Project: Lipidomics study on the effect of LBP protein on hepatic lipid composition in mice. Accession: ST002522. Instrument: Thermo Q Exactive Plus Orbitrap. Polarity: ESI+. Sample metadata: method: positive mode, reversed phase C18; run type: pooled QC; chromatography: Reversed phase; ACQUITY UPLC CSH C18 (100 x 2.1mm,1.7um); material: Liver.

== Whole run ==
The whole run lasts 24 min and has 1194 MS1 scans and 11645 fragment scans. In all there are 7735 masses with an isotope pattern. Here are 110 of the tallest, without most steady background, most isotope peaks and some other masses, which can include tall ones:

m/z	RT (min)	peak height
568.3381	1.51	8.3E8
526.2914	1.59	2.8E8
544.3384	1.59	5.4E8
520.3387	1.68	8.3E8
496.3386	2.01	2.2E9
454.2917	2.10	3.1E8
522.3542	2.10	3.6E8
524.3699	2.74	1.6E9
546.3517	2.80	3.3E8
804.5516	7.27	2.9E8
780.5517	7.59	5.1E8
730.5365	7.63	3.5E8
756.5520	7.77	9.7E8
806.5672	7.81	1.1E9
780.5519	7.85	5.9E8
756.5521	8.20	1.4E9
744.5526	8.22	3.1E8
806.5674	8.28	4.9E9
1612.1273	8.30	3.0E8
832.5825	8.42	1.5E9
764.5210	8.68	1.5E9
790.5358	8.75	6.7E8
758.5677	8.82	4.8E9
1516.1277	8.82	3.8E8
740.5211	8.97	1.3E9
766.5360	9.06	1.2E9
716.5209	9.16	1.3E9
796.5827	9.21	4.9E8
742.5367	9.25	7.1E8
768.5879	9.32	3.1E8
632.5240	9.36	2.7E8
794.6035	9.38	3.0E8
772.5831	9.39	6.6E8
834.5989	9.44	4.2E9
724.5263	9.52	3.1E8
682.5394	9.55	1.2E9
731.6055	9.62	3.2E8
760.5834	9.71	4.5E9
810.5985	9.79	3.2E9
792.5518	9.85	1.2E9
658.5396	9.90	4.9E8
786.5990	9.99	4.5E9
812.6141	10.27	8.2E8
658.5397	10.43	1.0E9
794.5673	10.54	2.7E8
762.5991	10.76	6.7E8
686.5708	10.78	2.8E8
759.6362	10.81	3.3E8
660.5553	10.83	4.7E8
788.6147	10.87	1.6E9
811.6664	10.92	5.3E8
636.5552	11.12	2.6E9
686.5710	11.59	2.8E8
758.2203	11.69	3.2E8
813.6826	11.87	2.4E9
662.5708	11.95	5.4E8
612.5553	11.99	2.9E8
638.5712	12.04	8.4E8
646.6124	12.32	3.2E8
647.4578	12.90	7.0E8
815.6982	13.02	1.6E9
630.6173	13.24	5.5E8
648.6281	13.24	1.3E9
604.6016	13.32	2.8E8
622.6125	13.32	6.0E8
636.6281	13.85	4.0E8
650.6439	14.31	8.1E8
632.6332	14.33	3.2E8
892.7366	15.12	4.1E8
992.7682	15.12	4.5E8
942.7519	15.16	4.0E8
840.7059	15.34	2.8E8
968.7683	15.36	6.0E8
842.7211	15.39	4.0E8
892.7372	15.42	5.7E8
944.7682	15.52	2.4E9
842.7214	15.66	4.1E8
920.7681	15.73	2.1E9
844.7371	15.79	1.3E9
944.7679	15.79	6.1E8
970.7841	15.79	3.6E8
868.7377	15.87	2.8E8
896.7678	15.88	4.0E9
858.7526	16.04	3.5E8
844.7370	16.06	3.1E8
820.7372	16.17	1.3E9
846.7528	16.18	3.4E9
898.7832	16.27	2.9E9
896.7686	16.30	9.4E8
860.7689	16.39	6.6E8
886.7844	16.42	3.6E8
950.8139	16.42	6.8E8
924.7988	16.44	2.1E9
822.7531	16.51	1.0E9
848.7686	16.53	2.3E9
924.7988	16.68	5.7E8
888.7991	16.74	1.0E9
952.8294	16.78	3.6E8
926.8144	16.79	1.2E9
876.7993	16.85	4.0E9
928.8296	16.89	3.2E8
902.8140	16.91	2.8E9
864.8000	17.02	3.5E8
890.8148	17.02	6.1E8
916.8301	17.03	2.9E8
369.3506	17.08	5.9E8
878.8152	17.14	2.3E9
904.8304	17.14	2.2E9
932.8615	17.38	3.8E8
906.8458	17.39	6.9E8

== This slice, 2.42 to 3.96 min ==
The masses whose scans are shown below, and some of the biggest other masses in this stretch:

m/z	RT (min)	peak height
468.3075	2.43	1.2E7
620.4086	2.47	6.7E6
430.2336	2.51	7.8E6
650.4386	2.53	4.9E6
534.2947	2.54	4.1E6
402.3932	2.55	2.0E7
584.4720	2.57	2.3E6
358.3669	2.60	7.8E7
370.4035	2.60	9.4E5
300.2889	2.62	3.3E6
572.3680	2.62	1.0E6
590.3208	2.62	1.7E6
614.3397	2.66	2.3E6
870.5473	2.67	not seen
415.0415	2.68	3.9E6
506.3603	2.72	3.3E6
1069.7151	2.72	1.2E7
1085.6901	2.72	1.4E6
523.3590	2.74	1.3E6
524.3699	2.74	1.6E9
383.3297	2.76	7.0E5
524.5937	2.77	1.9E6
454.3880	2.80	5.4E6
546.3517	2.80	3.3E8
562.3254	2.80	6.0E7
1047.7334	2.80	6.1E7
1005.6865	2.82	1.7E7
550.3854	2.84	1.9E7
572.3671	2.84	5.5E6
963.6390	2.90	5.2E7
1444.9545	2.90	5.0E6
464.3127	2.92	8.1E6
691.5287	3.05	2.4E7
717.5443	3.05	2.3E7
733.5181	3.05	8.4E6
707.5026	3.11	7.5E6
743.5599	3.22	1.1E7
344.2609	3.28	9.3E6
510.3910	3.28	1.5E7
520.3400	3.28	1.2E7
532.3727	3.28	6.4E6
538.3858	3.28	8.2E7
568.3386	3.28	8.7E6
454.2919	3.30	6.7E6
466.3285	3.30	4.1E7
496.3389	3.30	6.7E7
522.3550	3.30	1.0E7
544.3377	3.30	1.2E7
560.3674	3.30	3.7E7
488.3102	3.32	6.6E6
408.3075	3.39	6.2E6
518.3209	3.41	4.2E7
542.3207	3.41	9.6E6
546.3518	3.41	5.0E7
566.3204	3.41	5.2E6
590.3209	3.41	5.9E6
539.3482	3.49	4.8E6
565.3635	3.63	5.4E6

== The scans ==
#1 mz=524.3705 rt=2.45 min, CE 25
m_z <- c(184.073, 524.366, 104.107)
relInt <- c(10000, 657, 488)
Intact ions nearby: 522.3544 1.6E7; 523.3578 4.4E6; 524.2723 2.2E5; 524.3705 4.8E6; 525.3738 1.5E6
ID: lysophosphatidylcholine; LPC 18:0; C26H54NO7P; [M+H]+.
Peaks:
  104.107 C5H14NO+
  184.073 C5H15NO4P+
  524.366 C26H55NO7P+ (precursor)

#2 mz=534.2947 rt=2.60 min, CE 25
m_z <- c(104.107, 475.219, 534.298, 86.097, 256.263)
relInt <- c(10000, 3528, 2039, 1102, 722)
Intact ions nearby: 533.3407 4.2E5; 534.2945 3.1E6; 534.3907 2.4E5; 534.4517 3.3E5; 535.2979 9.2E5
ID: Likely the lipid LPC 16:0 (C24H50NO7P, [M+K]+).
Peaks:
  86.097 C5H12N+
  104.107 C5H14NO+
  256.263 C16H34NO+
  534.298 C24H50KNO7P+ (precursor)

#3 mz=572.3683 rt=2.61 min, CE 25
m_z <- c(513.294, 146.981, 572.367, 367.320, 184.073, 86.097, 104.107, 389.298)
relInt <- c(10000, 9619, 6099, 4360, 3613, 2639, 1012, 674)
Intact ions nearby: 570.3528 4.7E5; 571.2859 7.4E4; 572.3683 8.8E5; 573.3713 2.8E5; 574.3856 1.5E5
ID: C28H56NNaO7P+; most likely C28H56NO7P as [M+Na]+. No structure assigned. Class: Glycerophospholipids.
Peaks:
  86.097 C5H12N+
  104.107 C5H14NO+
  146.981 C2H5NaO4P+
  513.294 C25H47NaO7P+
  572.367 C28H56NNaO7P+ (precursor)

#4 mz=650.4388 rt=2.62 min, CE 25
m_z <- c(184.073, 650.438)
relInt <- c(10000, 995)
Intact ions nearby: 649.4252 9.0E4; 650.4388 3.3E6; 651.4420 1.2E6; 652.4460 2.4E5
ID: A weak lead: PC 25:1;O, C33H64NO9P, [M+H]+.
Peaks:
  184.073 C5H15NO4P+
  650.438 C33H65NO9P+ (precursor)

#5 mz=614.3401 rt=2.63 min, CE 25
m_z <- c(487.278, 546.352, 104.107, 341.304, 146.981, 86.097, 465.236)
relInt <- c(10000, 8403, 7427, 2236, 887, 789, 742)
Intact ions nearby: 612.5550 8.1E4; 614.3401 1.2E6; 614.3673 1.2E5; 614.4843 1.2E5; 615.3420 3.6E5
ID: By mass alone: 104.107 C5H14NO+, 86.097 C5H12N+. Commonly read as 104.107 (choline), though other structures fit.

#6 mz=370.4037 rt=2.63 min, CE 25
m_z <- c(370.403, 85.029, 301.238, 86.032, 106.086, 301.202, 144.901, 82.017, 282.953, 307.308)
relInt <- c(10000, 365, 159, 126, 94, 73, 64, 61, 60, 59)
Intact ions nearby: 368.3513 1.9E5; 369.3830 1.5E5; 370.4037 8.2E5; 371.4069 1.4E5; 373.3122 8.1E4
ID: By mass alone: 106.086 C4H12NO2+, 85.029 C4H5O2+.

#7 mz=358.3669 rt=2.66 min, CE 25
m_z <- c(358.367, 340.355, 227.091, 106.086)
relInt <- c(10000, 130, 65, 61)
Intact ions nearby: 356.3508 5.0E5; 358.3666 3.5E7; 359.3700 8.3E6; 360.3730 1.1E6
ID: Tentative composition C22H48NO2+.

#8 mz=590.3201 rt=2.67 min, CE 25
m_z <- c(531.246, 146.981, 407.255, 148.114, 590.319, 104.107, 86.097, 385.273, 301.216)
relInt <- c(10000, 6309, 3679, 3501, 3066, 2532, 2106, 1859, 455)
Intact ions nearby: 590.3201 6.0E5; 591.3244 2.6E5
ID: Composition C30H50NNaO7P+; not identified further. Class: Glycerophospholipids.
Peaks:
  86.097 C5H12N+
  104.107 C5H14NO+
  146.981 C2H5NaO4P+
  590.319 C30H50NNaO7P+ (precursor)

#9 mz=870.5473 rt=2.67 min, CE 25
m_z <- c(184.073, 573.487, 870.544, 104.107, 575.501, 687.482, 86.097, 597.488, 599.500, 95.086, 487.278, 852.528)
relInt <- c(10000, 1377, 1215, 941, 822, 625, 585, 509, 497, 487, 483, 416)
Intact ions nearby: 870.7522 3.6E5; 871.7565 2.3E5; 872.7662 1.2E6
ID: By mass alone: 104.107 C5H14NO+, 86.097 C5H12N+.

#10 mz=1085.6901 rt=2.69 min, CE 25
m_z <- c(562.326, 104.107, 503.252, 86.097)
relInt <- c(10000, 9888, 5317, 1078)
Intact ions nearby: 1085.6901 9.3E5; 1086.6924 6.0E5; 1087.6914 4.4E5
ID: This mass peaks at the same time as that of scan 1, and the two masses fit one molecule, C26H54NO7P, as [M+H]+ there and [2M+K]+ here. That would make the ion C52H108KN2O14P2+.
Peaks:
  86.097 C5H12N+
  104.107 C5H14NO+

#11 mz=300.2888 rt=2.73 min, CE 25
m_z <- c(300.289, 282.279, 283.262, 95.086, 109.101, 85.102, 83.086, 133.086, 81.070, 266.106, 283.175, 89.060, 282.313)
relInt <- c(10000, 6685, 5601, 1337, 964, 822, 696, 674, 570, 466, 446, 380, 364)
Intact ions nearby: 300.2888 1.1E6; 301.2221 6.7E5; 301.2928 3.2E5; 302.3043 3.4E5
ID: [M+H]+ of C18H37NO2; probably Palmitoylethanolamide, CCCCCCCCCCCCCCCC(=O)NCCO or a near isomer. Class: Organonitrogen compounds.
Peaks:
  81.070 C6H9+
  83.086 C6H11+
  85.102 C6H13+
  95.086 C7H11+
  109.101 C8H13+
  282.279 C18H36NO+
  300.289 C18H38NO2+ (precursor)

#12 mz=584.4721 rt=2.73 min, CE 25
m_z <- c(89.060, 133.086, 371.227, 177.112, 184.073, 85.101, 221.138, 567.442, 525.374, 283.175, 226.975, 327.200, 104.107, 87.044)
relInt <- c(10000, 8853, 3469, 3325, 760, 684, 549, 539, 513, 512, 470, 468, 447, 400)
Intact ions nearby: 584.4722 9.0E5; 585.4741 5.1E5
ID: [M+NH4]+ of C30H62O9; a weak lead is CCCCCCCCCCCCCCOCCOCCOCCOCCOCCOCCOCCOCCO or something close to it. Class: Organooxygen compounds.
Peaks:
  85.101 C6H13+
  87.044 C4H7O2+
  89.060 C4H9O2+
  133.086 C6H13O3+
  177.112 C8H17O4+
  283.175 C12H27O7+
  371.227 C16H35O9+

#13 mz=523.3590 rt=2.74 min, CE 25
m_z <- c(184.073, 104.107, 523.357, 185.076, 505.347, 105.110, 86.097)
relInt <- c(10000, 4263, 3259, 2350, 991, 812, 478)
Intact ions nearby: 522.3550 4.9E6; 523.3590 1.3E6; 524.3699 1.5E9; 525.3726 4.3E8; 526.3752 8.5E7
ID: Composition C26H53NO7P+; not identified further. Class: Glycerophospholipids. The selected precursor is its M+1 isotope peak.

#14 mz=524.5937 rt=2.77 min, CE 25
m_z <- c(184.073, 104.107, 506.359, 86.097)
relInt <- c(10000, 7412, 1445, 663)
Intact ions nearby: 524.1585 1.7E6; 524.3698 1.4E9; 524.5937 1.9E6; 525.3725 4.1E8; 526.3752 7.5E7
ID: By mass alone: 104.107 C5H14NO+, 86.097 C5H12N+. Commonly read as 104.107 (choline), though other structures fit. The spectrum may be mixed.

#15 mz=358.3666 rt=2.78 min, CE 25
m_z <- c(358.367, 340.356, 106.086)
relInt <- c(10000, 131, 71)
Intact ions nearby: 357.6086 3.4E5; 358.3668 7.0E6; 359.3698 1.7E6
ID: Composition C22H48NO2+; not identified further. This scan alone may not settle the call.

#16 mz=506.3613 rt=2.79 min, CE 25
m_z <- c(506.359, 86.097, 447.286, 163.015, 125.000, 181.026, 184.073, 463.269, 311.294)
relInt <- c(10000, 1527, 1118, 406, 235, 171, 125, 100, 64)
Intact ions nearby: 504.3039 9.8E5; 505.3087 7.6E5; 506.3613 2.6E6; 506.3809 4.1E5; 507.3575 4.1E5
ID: Composition C26H53NO6P+; not identified further. Class: Glycerophospholipids.
Peaks:
  86.097 C5H12N+
  125.000 C2H6O4P+
  163.015 C5H8O4P+
  181.026 C5H10O5P+
  184.073 C5H15NO4P+
  311.294 C20H39O2+
  447.286 C23H44O6P+
  506.359 C26H53NO6P+ (precursor)

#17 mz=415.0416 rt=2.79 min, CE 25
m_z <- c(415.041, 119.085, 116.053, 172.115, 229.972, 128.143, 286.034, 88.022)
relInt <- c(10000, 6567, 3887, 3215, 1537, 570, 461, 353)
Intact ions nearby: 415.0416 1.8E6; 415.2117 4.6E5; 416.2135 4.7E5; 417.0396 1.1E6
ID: By mass alone: 128.143 C8H18N+, 119.085 C9H11+.

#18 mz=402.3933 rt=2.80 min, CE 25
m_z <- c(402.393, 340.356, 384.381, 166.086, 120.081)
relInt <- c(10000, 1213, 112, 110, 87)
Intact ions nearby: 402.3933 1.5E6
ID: Tentative composition C24H52NO3+. This scan alone may not settle the call.

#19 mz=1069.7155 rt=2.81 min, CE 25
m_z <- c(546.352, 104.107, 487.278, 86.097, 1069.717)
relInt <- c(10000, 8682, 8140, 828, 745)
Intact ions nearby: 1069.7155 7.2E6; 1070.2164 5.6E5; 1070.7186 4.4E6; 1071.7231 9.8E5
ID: This mass peaks at the same time as that of scan 1, and the two masses fit one molecule, C26H54NO7P, as [M+H]+ there and [2M+Na]+ here. The ion is then C52H108N2NaO14P2+.
Peaks:
  86.097 C5H12N+
  104.107 C5H14NO+
  1069.717 C52H108N2NaO14P2+ (precursor)

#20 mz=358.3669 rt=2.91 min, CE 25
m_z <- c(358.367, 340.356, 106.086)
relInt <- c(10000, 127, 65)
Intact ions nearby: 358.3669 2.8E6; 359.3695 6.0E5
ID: Composition C22H48NO2+; not identified further.

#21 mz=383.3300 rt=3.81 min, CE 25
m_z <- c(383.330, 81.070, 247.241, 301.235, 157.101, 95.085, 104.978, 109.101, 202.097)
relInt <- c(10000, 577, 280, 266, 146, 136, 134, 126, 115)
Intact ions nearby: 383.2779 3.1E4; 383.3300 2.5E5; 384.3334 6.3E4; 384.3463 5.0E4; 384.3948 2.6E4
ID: Composition C27H43O+; not identified further. Class: Steroids and steroid derivatives. This scan alone may not settle the call.
Peaks:
  81.070 C6H9+
  95.085 C7H11+
  109.101 C8H13+
  157.101 C12H13+
  383.330 C27H43O+ (precursor)
Ranked candidates:
  3,5-cholestadien-7-one, CC(C)CCCC(C)C1CCC2C3C(=O)C=C4C=CCCC4(C)C3CCC12C as [M+H]+, p=43%
  7-Oxocholesterol, CC(C)CCCC(C)C1CCC2C3C(=O)C=C4CC(O)CCC4(C)C3CCC12C as [M+H-H2O]+, p=12%
  CC(C)CCCC(C)C1CCC2C3C(C=O)=C4C=CCCC4(C)C3CCC12C as [M+H]+, p=7%
  CC1=C(C#CC2=CCCC3(C)C2CCC3C(C)CCCC(C)C)CC(O)CC1 as [M+H]+, p=5%
  CC(C)CCCC(C)C1CCC2C3CC(=O)C4=CC=CCC4(C)C3CCC12C as [M+H]+, p=3%
  none of these, p=30%

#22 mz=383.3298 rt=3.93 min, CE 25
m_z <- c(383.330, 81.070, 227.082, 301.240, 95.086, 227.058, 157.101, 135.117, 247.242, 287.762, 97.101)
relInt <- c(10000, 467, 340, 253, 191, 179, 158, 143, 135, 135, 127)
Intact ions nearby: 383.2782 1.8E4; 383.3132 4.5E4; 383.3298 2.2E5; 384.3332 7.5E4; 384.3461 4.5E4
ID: Tentative composition C27H43O+. Class: Steroids and steroid derivatives.
Peaks:
  81.070 C6H9+
  95.086 C7H11+
  97.101 C7H13+
  135.117 C10H15+
  157.101 C12H13+
  247.242 C18H31+
  383.330 C27H43O+ (precursor)
Ranked candidates for C27H42O [M+H]+:
  3,5-cholestadien-7-one, CC(C)CCCC(C)C1CCC2C3C(=O)C=C4C=CCCC4(C)C3CCC12C, p=38%
  CC(C)CCCC(C)C1CCC2C3C(C=O)=C4C=CCCC4(C)C3CCC12C, p=8%
  none of these, p=54%

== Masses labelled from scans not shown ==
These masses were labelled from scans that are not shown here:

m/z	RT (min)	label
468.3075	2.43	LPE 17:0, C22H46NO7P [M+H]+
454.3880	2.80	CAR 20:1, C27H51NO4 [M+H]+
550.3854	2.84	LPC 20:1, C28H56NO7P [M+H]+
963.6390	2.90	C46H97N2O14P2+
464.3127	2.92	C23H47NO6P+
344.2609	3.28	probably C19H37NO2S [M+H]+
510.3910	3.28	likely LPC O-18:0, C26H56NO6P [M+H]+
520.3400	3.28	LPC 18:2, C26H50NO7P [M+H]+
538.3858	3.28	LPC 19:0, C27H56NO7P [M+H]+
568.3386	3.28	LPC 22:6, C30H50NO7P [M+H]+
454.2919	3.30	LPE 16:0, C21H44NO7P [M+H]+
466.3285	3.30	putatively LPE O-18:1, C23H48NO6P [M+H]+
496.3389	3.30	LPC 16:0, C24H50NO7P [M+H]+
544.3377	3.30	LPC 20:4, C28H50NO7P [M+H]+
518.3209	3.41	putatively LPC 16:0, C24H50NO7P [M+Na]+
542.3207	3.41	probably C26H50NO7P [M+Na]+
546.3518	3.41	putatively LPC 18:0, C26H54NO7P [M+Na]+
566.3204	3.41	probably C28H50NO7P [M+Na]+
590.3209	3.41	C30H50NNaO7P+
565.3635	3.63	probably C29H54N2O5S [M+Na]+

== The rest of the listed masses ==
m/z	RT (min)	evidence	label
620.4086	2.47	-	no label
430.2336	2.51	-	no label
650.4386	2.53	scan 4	tentatively PC 25:1;O, C33H64NO9P [M+H]+
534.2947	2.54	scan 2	likely LPC 16:0, C24H50NO7P [M+K]+
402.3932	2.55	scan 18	tentatively C24H52NO3+
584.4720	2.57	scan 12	tentatively CCCCCCCCCCCCCCOCCOCCOCCOCCOCCOCCOCCOCCO or an isomer, C30H62O9 [M+NH4]+, usually a lab contaminant
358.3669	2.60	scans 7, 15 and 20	tentatively C22H48NO2+
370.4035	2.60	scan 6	no label
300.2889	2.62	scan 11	likely Palmitoylethanolamide or an isomer, C18H37NO2 [M+H]+
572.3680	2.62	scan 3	probably C28H56NO7P [M+Na]+
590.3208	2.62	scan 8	C30H50NNaO7P+
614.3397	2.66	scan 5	no label
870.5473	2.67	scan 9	no label
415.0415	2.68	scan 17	no label
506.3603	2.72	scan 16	C26H53NO6P+
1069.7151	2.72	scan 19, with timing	probably [2M+Na]+ of the molecule that gives 524.3699 (LPC 18:0)
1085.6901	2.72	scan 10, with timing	probably [2M+K]+ of the molecule that gives 524.3699 (LPC 18:0)
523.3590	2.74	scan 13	perhaps an isotope peak of C26H53NO7P+
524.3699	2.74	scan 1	LPC 18:0, C26H54NO7P [M+H]+
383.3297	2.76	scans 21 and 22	probably C27H43O+
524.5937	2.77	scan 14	no label
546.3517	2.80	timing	probably [M+Na]+ of the molecule that gives 524.3699 (LPC 18:0)
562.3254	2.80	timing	probably [M+K]+ of the molecule that gives 524.3699 (LPC 18:0)
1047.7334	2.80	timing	probably [2M+H]+ of the molecule that gives 524.3699 (LPC 18:0)
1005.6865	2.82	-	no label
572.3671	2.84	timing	probably [M+Na]+ of the molecule that gives 550.3854 (LPC 20:1)
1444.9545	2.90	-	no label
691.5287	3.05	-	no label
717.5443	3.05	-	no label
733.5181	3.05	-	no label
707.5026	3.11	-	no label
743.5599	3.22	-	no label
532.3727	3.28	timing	probably [M+Na]+ of the molecule that gives 510.3910 (likely LPC O-18:0)
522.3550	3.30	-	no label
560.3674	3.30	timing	probably [M+Na]+ of the molecule that gives 538.3858 (LPC 19:0)
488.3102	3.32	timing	probably [M+Na]+ of the molecule that gives 466.3285 (putatively LPE O-18:1)
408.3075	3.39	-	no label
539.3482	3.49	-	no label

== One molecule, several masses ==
- At 2.74 min, 6 masses probably come from one molecule, LPC 18:0 (C26H54NO7P): 524.3699 [M+H]+, 546.3517 [M+Na]+, 562.3254 [M+K]+, 1047.7334 [2M+H]+, 1069.7151 [2M+Na]+ and 1085.6901 [2M+K]+.
- At 2.84 min, 2 masses probably come from one molecule, LPC 20:1 (C28H56NO7P): 550.3854 [M+H]+ and 572.3671 [M+Na]+.
- At 3.28 min, 2 masses probably come from one molecule, LPC 19:0 (C27H56NO7P): 538.3858 [M+H]+ and 560.3674 [M+Na]+.
- At 3.28 min, 2 masses probably come from one molecule, likely LPC O-18:0 (C26H56NO6P): 510.3910 [M+H]+ and 532.3727 [M+Na]+.
- At 3.30 min, 2 masses probably come from one molecule, putatively LPE O-18:1 (C23H48NO6P): 466.3285 [M+H]+ and 488.3102 [M+Na]+.